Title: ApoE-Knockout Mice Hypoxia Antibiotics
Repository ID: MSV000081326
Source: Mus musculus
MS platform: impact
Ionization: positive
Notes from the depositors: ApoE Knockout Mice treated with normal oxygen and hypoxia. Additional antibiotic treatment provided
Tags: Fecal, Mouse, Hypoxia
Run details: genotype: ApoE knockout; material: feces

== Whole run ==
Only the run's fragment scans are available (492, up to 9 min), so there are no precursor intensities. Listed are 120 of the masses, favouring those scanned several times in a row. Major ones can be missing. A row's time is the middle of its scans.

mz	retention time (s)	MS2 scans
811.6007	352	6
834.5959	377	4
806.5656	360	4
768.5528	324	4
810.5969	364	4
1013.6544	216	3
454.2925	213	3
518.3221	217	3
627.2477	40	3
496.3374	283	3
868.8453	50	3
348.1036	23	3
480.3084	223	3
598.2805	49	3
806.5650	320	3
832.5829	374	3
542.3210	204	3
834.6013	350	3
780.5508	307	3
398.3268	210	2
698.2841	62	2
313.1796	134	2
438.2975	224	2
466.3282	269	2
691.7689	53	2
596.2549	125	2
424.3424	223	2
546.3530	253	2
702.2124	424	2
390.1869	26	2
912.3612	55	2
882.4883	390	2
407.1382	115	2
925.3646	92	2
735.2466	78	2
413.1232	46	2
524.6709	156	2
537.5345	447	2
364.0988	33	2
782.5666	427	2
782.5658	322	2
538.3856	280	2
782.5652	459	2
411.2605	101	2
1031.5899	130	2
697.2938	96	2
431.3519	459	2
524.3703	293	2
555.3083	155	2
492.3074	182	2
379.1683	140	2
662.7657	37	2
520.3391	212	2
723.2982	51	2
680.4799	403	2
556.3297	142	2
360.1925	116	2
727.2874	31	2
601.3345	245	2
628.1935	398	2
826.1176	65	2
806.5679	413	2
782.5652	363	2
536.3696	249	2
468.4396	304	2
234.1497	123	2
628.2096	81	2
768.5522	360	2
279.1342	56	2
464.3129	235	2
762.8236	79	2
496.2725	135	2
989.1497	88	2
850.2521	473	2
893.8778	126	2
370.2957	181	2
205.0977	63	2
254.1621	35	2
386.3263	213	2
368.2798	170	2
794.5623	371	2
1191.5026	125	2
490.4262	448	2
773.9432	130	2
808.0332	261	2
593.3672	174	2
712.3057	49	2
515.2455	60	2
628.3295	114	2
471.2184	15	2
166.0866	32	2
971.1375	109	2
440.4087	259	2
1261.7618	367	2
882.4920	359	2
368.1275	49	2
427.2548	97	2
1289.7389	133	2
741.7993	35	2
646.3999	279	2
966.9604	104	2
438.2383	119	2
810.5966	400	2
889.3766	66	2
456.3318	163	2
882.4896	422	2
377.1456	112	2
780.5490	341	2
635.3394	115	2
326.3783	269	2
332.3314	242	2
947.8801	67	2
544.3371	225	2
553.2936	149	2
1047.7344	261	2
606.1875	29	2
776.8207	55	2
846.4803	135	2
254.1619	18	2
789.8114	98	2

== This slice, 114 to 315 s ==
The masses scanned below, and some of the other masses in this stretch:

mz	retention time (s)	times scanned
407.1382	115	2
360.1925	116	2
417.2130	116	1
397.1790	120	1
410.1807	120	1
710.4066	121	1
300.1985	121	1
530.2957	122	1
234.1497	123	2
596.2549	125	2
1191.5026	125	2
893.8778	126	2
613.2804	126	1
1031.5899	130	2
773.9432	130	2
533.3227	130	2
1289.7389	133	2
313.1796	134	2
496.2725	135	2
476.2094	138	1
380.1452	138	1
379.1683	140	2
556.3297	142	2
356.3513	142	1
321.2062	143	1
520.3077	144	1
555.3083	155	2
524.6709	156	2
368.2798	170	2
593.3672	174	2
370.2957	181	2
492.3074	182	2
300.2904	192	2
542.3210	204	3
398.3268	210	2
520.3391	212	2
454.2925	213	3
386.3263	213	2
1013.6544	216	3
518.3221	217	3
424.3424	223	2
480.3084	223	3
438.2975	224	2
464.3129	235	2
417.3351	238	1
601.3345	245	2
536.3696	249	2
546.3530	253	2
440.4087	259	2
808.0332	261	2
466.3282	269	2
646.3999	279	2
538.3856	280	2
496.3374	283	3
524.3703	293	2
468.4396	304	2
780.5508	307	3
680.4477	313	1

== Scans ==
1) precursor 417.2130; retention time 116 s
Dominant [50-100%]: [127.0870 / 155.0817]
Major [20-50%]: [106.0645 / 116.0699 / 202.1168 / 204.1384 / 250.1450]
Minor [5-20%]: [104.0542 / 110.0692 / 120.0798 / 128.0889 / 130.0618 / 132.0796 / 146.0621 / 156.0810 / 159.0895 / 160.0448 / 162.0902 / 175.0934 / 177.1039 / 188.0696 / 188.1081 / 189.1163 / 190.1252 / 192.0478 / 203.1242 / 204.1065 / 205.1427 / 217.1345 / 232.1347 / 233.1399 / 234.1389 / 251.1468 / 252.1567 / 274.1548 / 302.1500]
C21H29N4O5+; most likely C21H28N4O5 as [M+H]+. No structure assigned.
Candidates for C21H28N4O5 [M+H]+, with the chance of each:
  NCC(=O)N1CCCC1C(=O)NC(Cc1ccccc1)C(=O)N1CCCC1C(=O)O (in silico) 0.22
  not listed 0.78
Peak assignments:
  302.1500 C16H20N3O3+
  274.1548 C15H20N3O2+
  252.1567 C9H22N3O5+
  250.1450 C14H20NO3+
  233.1399 C12H17N4O+
  217.1345 C13H17N2O+
  205.1427 C10H21O4+
  204.1384 C13H18NO+
  188.1081 C12H14NO+
  188.0696 C11H10NO2+
  156.0810 C11H10N+
  155.0817 C7H11N2O2+
  132.0796 C9H10N+
  130.0618 C4H8N3O2+
  127.0870 C6H11N2O+
  120.0798 C8H10N+
  116.0699 C5H10NO2+
  106.0645 C7H8N+

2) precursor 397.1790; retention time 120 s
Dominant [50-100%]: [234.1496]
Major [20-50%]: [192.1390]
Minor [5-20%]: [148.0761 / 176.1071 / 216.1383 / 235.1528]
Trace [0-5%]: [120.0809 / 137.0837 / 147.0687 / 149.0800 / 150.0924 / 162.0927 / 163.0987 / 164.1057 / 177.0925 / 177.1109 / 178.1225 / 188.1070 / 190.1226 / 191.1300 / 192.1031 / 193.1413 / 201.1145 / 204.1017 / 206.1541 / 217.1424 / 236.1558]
Ion formula probably C19H29N2O5S+.
Peak assignments:
  234.1496 C14H20NO2+
  216.1383 C14H18NO+
  192.1390 C12H18NO+
  176.1071 C11H14NO+
  148.0761 C9H10NO+

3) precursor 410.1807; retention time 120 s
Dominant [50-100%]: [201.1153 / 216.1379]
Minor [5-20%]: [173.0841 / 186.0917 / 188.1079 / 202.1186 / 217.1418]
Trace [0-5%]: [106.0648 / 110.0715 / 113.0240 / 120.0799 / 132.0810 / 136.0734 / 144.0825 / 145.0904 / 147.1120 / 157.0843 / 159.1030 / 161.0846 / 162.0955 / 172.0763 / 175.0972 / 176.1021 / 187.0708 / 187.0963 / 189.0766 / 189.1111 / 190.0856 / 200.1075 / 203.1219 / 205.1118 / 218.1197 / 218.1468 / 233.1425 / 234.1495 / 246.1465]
Ion formula probably C20H28NO8+. This scan alone may not settle the call.
Peak assignments:
  216.1379 C14H18NO+
  201.1153 C13H15NO+•
  188.1079 C12H14NO+
  186.0917 C12H12NO+
  173.0841 C11H11NO+•

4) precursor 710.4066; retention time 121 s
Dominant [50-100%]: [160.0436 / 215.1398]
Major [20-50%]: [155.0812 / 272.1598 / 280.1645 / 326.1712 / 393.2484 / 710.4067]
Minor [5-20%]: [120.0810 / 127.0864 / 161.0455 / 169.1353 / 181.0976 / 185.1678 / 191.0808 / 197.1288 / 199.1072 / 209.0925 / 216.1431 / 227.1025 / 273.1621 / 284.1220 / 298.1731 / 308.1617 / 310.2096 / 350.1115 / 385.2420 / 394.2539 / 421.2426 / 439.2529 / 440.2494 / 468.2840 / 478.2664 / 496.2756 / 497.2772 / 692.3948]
[M+H]+ of C33H55N7O10; a weak lead is CC(C)CC(NC(=O)C(NC(=O)C1CCCN1C(=O)C(N)CCC(=O)O)C(C)C)C(=O)NCC(=O)N1CCCC1C(=O)NC(C(=O)O)C(C)C or something close to it.
Peak assignments:
  710.4067 precursor
  692.3948 C33H54N7O9+
  496.2756 C23H38N5O7+
  280.1645 C14H22N3O3+
  215.1398 C10H19N2O3+
  209.0925 C10H13N2O3+
  199.1072 C9H15N2O3+
  197.1288 C10H17N2O2+
  191.0808 C10H11N2O2+
  181.0976 C9H13N2O2+
  155.0812 C7H11N2O2+
  127.0864 C6H11N2O+
  120.0810 C8H10N+

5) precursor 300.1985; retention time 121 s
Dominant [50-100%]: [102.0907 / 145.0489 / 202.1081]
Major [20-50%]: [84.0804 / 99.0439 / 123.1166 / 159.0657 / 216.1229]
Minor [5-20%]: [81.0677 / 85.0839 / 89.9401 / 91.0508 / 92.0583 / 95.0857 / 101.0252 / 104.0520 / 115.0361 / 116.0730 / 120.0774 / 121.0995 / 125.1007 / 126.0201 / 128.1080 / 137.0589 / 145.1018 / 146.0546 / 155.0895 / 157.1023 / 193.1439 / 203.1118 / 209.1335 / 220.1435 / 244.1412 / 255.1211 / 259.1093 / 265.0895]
Likely magnesium adduct ion: MgC12H31NO4Na+.

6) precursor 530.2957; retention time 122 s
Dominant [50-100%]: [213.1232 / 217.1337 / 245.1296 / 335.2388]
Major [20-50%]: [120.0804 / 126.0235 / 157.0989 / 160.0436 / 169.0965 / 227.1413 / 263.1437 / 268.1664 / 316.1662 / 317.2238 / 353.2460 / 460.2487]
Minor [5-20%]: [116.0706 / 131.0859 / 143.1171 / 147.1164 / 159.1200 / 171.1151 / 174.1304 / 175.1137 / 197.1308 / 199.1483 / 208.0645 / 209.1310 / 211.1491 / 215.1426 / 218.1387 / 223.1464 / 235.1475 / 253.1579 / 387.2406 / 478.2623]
[M+H]+ of C27H39N5O6; a weak lead is CC(NC(=O)C(N)C(C)C)C(=O)N1CCCC1C(=O)NC(Cc1ccccc1)C(=O)N1CCCC1C(=O)O or something close to it.
Peak assignments:
  478.2623 C23H36N5O6+
  460.2487 C27H32N4O3+•
  353.2460 C24H33O2+
  335.2388 C24H31O+
  317.2238 C19H29N2O2+
  316.1662 C17H22N3O3+
  268.1664 C13H22N3O3+
  263.1437 C19H19O+
  253.1579 C18H21O+
  245.1296 C14H17N2O2+
  235.1475 C18H19+
  223.1464 C17H19+
  217.1337 C13H17N2O+
  215.1426 C15H19O+
  213.1232 C10H17N2O3+
  211.1491 C16H19+
  209.1310 C16H17+
  199.1483 C15H19+
  169.0965 C8H13N2O2+
  147.1164 C11H15+
  143.1171 C7H15N2O+
  131.0859 C10H11+
  120.0804 C8H10N+
  116.0706 C5H10NO2+

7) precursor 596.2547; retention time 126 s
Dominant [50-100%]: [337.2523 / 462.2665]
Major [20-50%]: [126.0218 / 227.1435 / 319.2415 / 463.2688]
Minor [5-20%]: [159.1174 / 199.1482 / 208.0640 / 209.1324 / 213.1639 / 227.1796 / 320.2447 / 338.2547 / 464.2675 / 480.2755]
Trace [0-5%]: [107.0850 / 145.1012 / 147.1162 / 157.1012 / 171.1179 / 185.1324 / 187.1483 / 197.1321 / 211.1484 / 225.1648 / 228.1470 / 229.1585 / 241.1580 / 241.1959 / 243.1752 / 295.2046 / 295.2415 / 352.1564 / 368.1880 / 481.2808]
[M+H]+ of C26H45NO10S2; a weak lead is 3-Sulfocholyltaurine, CC(CCC(=O)NCCS(=O)(=O)O)C1CCC2C3C(O)CC4CC(OS(=O)(=O)O)CCC4(C)C3CC(O)C12C or something close to it.
Candidates for C26H45NO10S2 [M+H]+, with the chance of each:
  3-Sulfocholyltaurine, CC(CCC(=O)NCCS(=O)(=O)O)C1CCC2C3C(O)CC4CC(OS(=O)(=O)O)CCC4(C)C3CC(O)C12C 0.40
  CC(CCC(=O)NCCS(=O)(=O)O)C1CCC2C3C(OS(=O)(=O)O)CC4CC(O)CCC4(C)C3CC(O)C12C 0.13
  CC(CCC(=O)NCCS(=O)(=O)O)C1CCC2C3C(OS(=O)(=O)O)C(O)C4CC(O)CCC4(C)C3CCC12C 0.06
  not listed 0.41
Peak assignments:
  464.2675 C22H42NO7S+
  462.2665 C22H40NO9+
  337.2523 C24H33O+
  319.2415 C24H31+
  241.1959 C18H25+
  241.1580 C17H21O+
  227.1796 C17H23+
  227.1435 C16H19O+
  213.1639 C16H21+
  211.1484 C16H19+
  209.1324 C16H17+
  208.0640 C7H14NO4S+
  199.1482 C15H19+
  185.1324 C14H17+
  159.1174 C12H15+
  126.0218 C2H8NO3S+

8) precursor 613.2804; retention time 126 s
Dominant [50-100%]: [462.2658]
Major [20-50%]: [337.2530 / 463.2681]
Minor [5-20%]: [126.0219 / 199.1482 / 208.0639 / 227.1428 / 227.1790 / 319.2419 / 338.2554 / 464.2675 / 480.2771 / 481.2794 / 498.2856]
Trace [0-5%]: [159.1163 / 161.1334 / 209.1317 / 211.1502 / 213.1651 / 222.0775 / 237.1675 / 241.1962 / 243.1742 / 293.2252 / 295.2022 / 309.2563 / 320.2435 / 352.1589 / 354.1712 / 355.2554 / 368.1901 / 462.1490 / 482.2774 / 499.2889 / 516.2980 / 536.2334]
Appears at about the same time as scan 7, and the two masses fit one molecule, C26H45NO10S2, as [M+H]+ there and [M+NH4]+ here. [M+NH4]+ of C26H45NO10S2; a weak lead is 3-Sulfocholyltaurine, CC(CCC(=O)NCCS(=O)(=O)O)C1CCC2C3C(O)CC4CC(OS(=O)(=O)O)CCC4(C)C3CC(O)C12C or something close to it. Class: Steroids and steroid derivatives.
Candidates for C26H45NO10S2 [M+NH4]+, with the chance of each:
  3-Sulfocholyltaurine, CC(CCC(=O)NCCS(=O)(=O)O)C1CCC2C3C(O)CC4CC(OS(=O)(=O)O)CCC4(C)C3CC(O)C12C 0.28
  CC(CCC(=O)NCCS(=O)(=O)O)C1CCC2C3C(OS(=O)(=O)O)CC4CC(O)CCC4(C)C3CC(O)C12C 0.14
  CC(CCC(=O)NCCS(=O)(=O)O)C1CCC2C3C(O)CC4CC(O)CCC4(C)C3CC(OS(=O)(=O)O)C12C (in silico) 0.03
  not listed 0.55
Peak assignments:
  480.2771 C22H42NO10+
  227.1790 C17H23+
  227.1428 C16H19O+
  208.0639 C7H14NO4S+
  199.1482 C15H19+
  126.0219 C2H8NO3S+

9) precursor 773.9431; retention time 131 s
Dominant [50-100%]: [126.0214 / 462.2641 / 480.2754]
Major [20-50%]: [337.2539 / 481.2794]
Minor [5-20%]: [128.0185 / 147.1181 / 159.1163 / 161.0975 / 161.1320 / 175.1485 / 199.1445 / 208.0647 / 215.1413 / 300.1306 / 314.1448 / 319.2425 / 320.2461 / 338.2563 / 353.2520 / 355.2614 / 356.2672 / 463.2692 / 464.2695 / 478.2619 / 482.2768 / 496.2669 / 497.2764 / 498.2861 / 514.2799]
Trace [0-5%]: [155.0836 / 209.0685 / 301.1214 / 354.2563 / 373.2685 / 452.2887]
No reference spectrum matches. Formula: undetermined. Small ions: 161.1320 C12H17+, 159.1163 C12H15+.

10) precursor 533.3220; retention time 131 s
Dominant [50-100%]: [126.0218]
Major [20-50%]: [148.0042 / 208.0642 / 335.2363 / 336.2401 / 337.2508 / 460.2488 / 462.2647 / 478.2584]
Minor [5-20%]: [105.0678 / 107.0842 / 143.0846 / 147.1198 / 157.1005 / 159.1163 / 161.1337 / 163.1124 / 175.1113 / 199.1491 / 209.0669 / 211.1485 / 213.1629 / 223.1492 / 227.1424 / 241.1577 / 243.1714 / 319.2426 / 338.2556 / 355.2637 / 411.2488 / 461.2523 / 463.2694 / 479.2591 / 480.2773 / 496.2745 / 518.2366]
Ion formula probably C26H49N2O7S+. Class: Steroids and steroid derivatives.
Candidates for C26H45NO7S [M+NH4]+, with the chance of each:
  taurohyocholic acid, CC(CCC(=O)NCCS(=O)(=O)O)C1CCC2C3C(O)C(O)C4CC(O)CCC4(C)C3CCC12C 0.07
  CC(CCC(=O)NCCS(=O)(=O)O)C1CCC2C3(O)CCC4CC(O)CCC4(C)C3CC(O)C12C 0.05
  not listed 0.88
Peak assignments:
  480.2773 C26H42NO5S+
  462.2647 C26H40NO4S+
  460.2488 C23H40O7S+•
  411.2488 C21H35N2O6+
  355.2637 C24H35O2+
  336.2401 C19H32N2O3+•
  243.1714 C12H23N2O3+
  241.1577 C17H21O+
  227.1424 C16H19O+
  223.1492 C17H19+
  213.1629 C16H21+
  211.1485 C16H19+
  208.0642 C7H14NO4S+
  199.1491 C15H19+
  175.1113 C12H15O+
  163.1124 C11H15O+
  159.1163 C12H15+
  157.1005 C12H13+
  147.1198 C8H19S+
  143.0846 C11H11+
  126.0218 C2H8NO3S+

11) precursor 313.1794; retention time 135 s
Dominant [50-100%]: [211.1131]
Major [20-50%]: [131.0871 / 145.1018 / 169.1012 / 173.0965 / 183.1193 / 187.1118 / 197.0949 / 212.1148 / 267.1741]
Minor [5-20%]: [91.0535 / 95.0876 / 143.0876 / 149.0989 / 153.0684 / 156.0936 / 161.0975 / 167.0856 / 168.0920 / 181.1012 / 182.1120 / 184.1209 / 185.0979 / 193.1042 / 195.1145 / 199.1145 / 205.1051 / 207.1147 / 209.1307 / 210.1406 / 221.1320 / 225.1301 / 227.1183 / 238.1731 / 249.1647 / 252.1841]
The ion is C20H25O3+. This scan alone may not settle the call.

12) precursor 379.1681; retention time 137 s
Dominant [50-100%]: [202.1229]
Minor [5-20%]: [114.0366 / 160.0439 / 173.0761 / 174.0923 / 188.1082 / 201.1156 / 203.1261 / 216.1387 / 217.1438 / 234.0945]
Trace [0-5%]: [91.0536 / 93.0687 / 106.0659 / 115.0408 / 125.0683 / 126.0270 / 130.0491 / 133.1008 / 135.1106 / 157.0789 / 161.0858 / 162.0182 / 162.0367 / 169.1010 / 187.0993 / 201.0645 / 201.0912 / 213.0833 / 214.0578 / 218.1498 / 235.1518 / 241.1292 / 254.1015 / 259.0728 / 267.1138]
C19H27N2O4S+; most likely C19H26N2O4S as [M+H]+. No structure assigned. This scan alone may not settle the call.
Peak assignments:
  234.0945 C13H16NOS+
  216.1387 C14H18NO+
  202.1229 C13H16NO+
  201.0645 C11H9N2O2+
  174.0923 C11H12NO+
  133.1008 C10H13+
  130.0491 C5H8NO3+
  114.0366 C5H8NS+
  106.0659 C7H8N+

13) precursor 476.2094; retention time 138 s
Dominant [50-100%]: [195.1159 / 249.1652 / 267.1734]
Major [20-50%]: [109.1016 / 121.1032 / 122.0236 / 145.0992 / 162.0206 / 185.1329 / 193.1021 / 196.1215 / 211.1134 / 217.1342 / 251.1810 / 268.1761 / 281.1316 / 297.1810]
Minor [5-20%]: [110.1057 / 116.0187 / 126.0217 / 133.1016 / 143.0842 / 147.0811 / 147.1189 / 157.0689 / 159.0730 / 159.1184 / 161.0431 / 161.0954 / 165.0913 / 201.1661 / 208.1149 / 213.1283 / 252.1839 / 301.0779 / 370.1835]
Ion formula probably C20H31N5NaO7+. The call may need more than this one scan.
Peak assignments:
  217.1342 C13H17N2O+
  213.1283 C15H17O+
  195.1159 C15H15+
  193.1021 C15H13+
  185.1329 C14H17+
  165.0913 C10H13O2+
  161.0954 C11H13O+
  161.0431 C5H6N4NaO+
  159.0730 C4H12N2NaO3+
  147.0811 C10H11O+
  133.1016 C10H13+
  122.0236 C6H4NO2+
  109.1016 C8H13+

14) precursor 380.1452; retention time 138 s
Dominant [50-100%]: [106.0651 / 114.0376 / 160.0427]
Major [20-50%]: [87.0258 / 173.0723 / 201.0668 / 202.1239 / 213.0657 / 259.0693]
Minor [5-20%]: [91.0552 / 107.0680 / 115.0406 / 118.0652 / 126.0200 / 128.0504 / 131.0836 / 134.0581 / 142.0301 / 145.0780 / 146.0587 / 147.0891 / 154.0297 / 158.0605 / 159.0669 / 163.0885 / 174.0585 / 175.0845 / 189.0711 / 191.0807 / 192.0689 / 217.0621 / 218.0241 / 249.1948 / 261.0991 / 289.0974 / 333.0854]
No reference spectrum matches. Formula: undetermined. Small ions: 128.0504 C9H6N+, 118.0652 C8H8N+, 106.0651 C7H8N+, 91.0552 C7H7+.

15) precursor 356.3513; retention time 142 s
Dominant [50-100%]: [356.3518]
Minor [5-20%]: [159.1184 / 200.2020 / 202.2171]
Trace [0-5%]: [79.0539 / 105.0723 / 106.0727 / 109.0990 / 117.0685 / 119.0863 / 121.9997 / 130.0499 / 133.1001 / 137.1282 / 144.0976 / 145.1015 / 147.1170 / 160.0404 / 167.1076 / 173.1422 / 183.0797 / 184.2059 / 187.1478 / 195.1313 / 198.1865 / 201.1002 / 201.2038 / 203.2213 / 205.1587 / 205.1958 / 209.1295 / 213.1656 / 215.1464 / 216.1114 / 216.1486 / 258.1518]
Ion formula probably C22H46NO2+.
Peak assignments:
  356.3518 precursor
  202.2171 C12H28NO+
  200.2020 C12H26NO+
  184.2059 C12H26N+
  147.1170 C11H15+
  133.1001 C10H13+
  119.0863 C9H11+
  79.0539 C6H7+

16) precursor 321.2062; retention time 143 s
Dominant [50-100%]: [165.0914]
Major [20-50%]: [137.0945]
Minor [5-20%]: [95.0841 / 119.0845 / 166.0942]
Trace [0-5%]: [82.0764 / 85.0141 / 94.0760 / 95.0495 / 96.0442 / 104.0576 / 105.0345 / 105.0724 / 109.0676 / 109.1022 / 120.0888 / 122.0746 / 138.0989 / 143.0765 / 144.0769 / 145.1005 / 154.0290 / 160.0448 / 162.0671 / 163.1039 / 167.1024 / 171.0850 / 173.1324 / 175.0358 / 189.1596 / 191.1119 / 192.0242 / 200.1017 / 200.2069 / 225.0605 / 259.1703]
Tentatively 5'-Carboxy-alpha-chromanol, Cc1c(C)c2c(c(C)c1O)CCC(C)(CCCC(C)C(=O)O)O2 (C19H28O4, [M+H]+). This scan alone may not settle the call.
Candidates for C19H28O4 [M+H]+, with the chance of each:
  5'-Carboxy-alpha-chromanol, Cc1c(C)c2c(c(C)c1O)CCC(C)(CCCC(C)C(=O)O)O2 0.62
  Cc1c(C)c2c(c(C)c1O)CCC(C)(CCC(=O)OC(C)C)O2 0.06
  not listed 0.32
Peak assignments:
  165.0914 C10H13O2+
  145.1005 C11H13+
  119.0845 C9H11+

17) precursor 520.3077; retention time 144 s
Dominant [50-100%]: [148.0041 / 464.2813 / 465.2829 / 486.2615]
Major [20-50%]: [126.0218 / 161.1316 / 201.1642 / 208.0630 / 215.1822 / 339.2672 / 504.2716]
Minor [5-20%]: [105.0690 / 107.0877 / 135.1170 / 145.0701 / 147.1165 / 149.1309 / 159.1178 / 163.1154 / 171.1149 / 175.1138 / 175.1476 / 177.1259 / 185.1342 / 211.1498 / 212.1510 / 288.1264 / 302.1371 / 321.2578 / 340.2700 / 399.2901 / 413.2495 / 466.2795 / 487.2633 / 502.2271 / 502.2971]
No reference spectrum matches. Formula: undetermined. Losses from the precursor: H2O to 502.2971. Small ions: 161.1316 C12H17+, 147.1165 C11H15+, 135.1170 C10H15+.

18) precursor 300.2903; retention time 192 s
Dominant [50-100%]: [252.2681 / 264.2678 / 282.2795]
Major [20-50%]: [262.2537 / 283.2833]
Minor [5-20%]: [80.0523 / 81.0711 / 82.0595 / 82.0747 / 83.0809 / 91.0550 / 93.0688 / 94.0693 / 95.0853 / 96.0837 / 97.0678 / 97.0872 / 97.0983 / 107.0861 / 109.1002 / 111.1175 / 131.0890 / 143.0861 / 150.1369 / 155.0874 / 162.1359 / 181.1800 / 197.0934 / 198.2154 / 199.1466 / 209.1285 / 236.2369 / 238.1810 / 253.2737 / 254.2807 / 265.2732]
C18H38NO2+; most likely C18H37NO2 as [M+H]+. No structure assigned.
Peak assignments:
  282.2795 C18H36NO+
  264.2678 C18H34N+
  252.2681 C17H34N+
  236.2369 C16H30N+
  111.1175 C8H15+
  109.1002 C8H13+
  107.0861 C8H11+
  95.0853 C7H11+
  93.0688 C7H9+
  91.0550 C7H7+

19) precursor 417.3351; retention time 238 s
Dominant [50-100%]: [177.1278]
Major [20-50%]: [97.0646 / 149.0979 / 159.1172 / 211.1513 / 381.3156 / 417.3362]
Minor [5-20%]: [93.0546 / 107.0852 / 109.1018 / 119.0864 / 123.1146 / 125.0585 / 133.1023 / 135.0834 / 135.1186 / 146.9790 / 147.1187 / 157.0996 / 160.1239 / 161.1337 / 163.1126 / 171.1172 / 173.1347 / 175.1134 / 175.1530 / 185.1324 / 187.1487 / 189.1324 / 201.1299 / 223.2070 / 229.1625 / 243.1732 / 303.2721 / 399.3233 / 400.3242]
The ion is C27H45O3+.
Peak assignments:
  417.3362 precursor
  399.3233 C27H43O2+
  381.3156 C27H41O+
  243.1732 C17H23O+
  187.1487 C14H19+
  185.1324 C14H17+
  177.1278 C12H17O+
  171.1172 C13H15+
  163.1126 C11H15O+
  160.1239 C12H16+•
  159.1172 C12H15+
  125.0585 C7H9O2+
  119.0864 C9H11+
  109.1018 C8H13+
  107.0852 C8H11+
  97.0646 C6H9O+
  93.0546 C3H9O3+

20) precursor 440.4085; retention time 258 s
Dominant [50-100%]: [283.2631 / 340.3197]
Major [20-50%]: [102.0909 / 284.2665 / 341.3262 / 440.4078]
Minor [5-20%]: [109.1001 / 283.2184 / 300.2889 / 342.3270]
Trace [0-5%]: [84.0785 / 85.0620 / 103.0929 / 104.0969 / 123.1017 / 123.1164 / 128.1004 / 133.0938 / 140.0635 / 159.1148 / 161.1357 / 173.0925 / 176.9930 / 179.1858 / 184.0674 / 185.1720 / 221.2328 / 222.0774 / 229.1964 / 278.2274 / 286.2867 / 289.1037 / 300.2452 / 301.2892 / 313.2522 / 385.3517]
C27H54NO3+; most likely C27H53NO3 as [M+H]+. No structure assigned.
Candidates for C27H53NO3 [M+H]+, with the chance of each:
  CCCCCCCCCCCCCCCC(=O)OCCN1C(C)(C)CC(O)CC1(C)C (in silico) 0.21
  not listed 0.79
Peak assignments:
  440.4078 precursor
  340.3197 C21H42NO2+
  300.2889 C18H38NO2+
  283.2631 C18H35O2+
  123.1164 C9H15+
  109.1001 C8H13+
  102.0909 C5H12NO+

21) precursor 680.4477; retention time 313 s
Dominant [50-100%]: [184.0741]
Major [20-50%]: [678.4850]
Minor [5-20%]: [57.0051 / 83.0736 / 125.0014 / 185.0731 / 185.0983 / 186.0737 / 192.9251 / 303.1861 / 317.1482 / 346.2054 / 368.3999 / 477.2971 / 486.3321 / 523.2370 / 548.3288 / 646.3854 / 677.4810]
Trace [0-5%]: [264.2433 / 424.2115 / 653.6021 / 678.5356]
[M+H]+ of PC 26:1;O2, C34H66NO10P.
Peak assignments:
  486.3321 C26H49NO5P+
  477.2971 C24H46O7P+
  424.2115 C18H35NO8P+
  184.0741 C5H15NO4P+

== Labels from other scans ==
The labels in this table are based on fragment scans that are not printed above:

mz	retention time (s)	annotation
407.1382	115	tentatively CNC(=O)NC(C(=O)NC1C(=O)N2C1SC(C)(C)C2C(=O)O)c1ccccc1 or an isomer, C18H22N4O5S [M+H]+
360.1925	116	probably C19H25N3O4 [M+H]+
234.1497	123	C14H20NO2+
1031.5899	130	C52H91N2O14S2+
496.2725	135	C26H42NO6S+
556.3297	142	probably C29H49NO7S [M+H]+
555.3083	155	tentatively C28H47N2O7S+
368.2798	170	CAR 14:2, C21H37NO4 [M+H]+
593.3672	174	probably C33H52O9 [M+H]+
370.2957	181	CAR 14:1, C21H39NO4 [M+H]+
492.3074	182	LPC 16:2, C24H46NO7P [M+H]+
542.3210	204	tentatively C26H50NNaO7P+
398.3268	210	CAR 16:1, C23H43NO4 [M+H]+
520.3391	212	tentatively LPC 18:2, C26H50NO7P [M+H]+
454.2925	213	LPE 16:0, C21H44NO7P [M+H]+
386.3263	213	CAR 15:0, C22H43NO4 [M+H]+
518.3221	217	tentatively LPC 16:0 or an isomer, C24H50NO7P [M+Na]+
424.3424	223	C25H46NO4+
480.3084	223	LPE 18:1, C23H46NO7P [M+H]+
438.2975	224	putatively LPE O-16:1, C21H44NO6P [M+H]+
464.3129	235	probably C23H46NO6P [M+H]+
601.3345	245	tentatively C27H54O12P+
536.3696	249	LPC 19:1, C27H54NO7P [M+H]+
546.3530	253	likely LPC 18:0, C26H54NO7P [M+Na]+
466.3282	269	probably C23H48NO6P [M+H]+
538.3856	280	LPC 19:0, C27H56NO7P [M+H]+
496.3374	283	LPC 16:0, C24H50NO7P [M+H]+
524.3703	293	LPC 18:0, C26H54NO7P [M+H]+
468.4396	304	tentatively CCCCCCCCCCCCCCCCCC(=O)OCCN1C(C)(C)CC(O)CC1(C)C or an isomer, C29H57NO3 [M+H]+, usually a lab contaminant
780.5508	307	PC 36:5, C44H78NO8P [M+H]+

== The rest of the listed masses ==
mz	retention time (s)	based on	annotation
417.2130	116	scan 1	probably C21H28N4O5 [M+H]+
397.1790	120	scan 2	tentatively C19H29N2O5S+
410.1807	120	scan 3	tentatively C20H28NO8+
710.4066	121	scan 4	tentatively CC(C)CC(NC(=O)C(NC(=O)C1CCCN1C(=O)C(N)CCC(=O)O)C(C)C)C(=O)NCC(=O)N1CCCC1C(=O)NC(C(=O)O)C(C)C or an isomer, C33H55N7O10 [M+H]+
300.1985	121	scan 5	probably a magnesium adduct ion
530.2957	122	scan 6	tentatively CC(NC(=O)C(N)C(C)C)C(=O)N1CCCC1C(=O)NC(Cc1ccccc1)C(=O)N1CCCC1C(=O)O or an isomer, C27H39N5O6 [M+H]+
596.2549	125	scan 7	tentatively 3-Sulfocholyltaurine or an isomer, C26H45NO10S2 [M+H]+
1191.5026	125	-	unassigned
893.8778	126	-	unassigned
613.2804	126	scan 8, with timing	probably [M+NH4]+ of the molecule that gives 596.2549 (tentatively 3-Sulfocholyltaurine or an isomer)
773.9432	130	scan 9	unassigned
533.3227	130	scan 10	tentatively C26H49N2O7S+
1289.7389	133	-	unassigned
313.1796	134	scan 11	probably C20H25O3+
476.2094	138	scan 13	tentatively C20H31N5NaO7+
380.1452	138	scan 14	unassigned
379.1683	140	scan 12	probably C19H26N2O4S [M+H]+
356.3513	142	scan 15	tentatively C22H46NO2+
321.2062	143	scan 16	tentatively 5'-Carboxy-alpha-chromanol, C19H28O4 [M+H]+
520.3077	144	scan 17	unassigned
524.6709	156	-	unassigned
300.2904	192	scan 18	probably C18H37NO2 [M+H]+
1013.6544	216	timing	probably [2M+Na]+ of the molecule that gives 518.3221 (tentatively LPC 16:0 or an isomer)
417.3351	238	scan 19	C27H45O3+
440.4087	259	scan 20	probably C27H53NO3 [M+H]+
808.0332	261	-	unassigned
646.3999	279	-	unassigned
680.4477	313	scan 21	PC 26:1;O2, C34H66NO10P [M+H]+

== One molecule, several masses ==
- At 125 s, 2 masses probably come from one molecule, tentatively 3-Sulfocholyltaurine or an isomer (C26H45NO10S2): 596.2549 [M+H]+ and 613.2804 [M+NH4]+.
- At 217 s, 2 masses probably come from one molecule, tentatively LPC 16:0 or an isomer (C24H50NO7P): 518.3221 [M+Na]+ and 1013.6544 [2M+Na]+.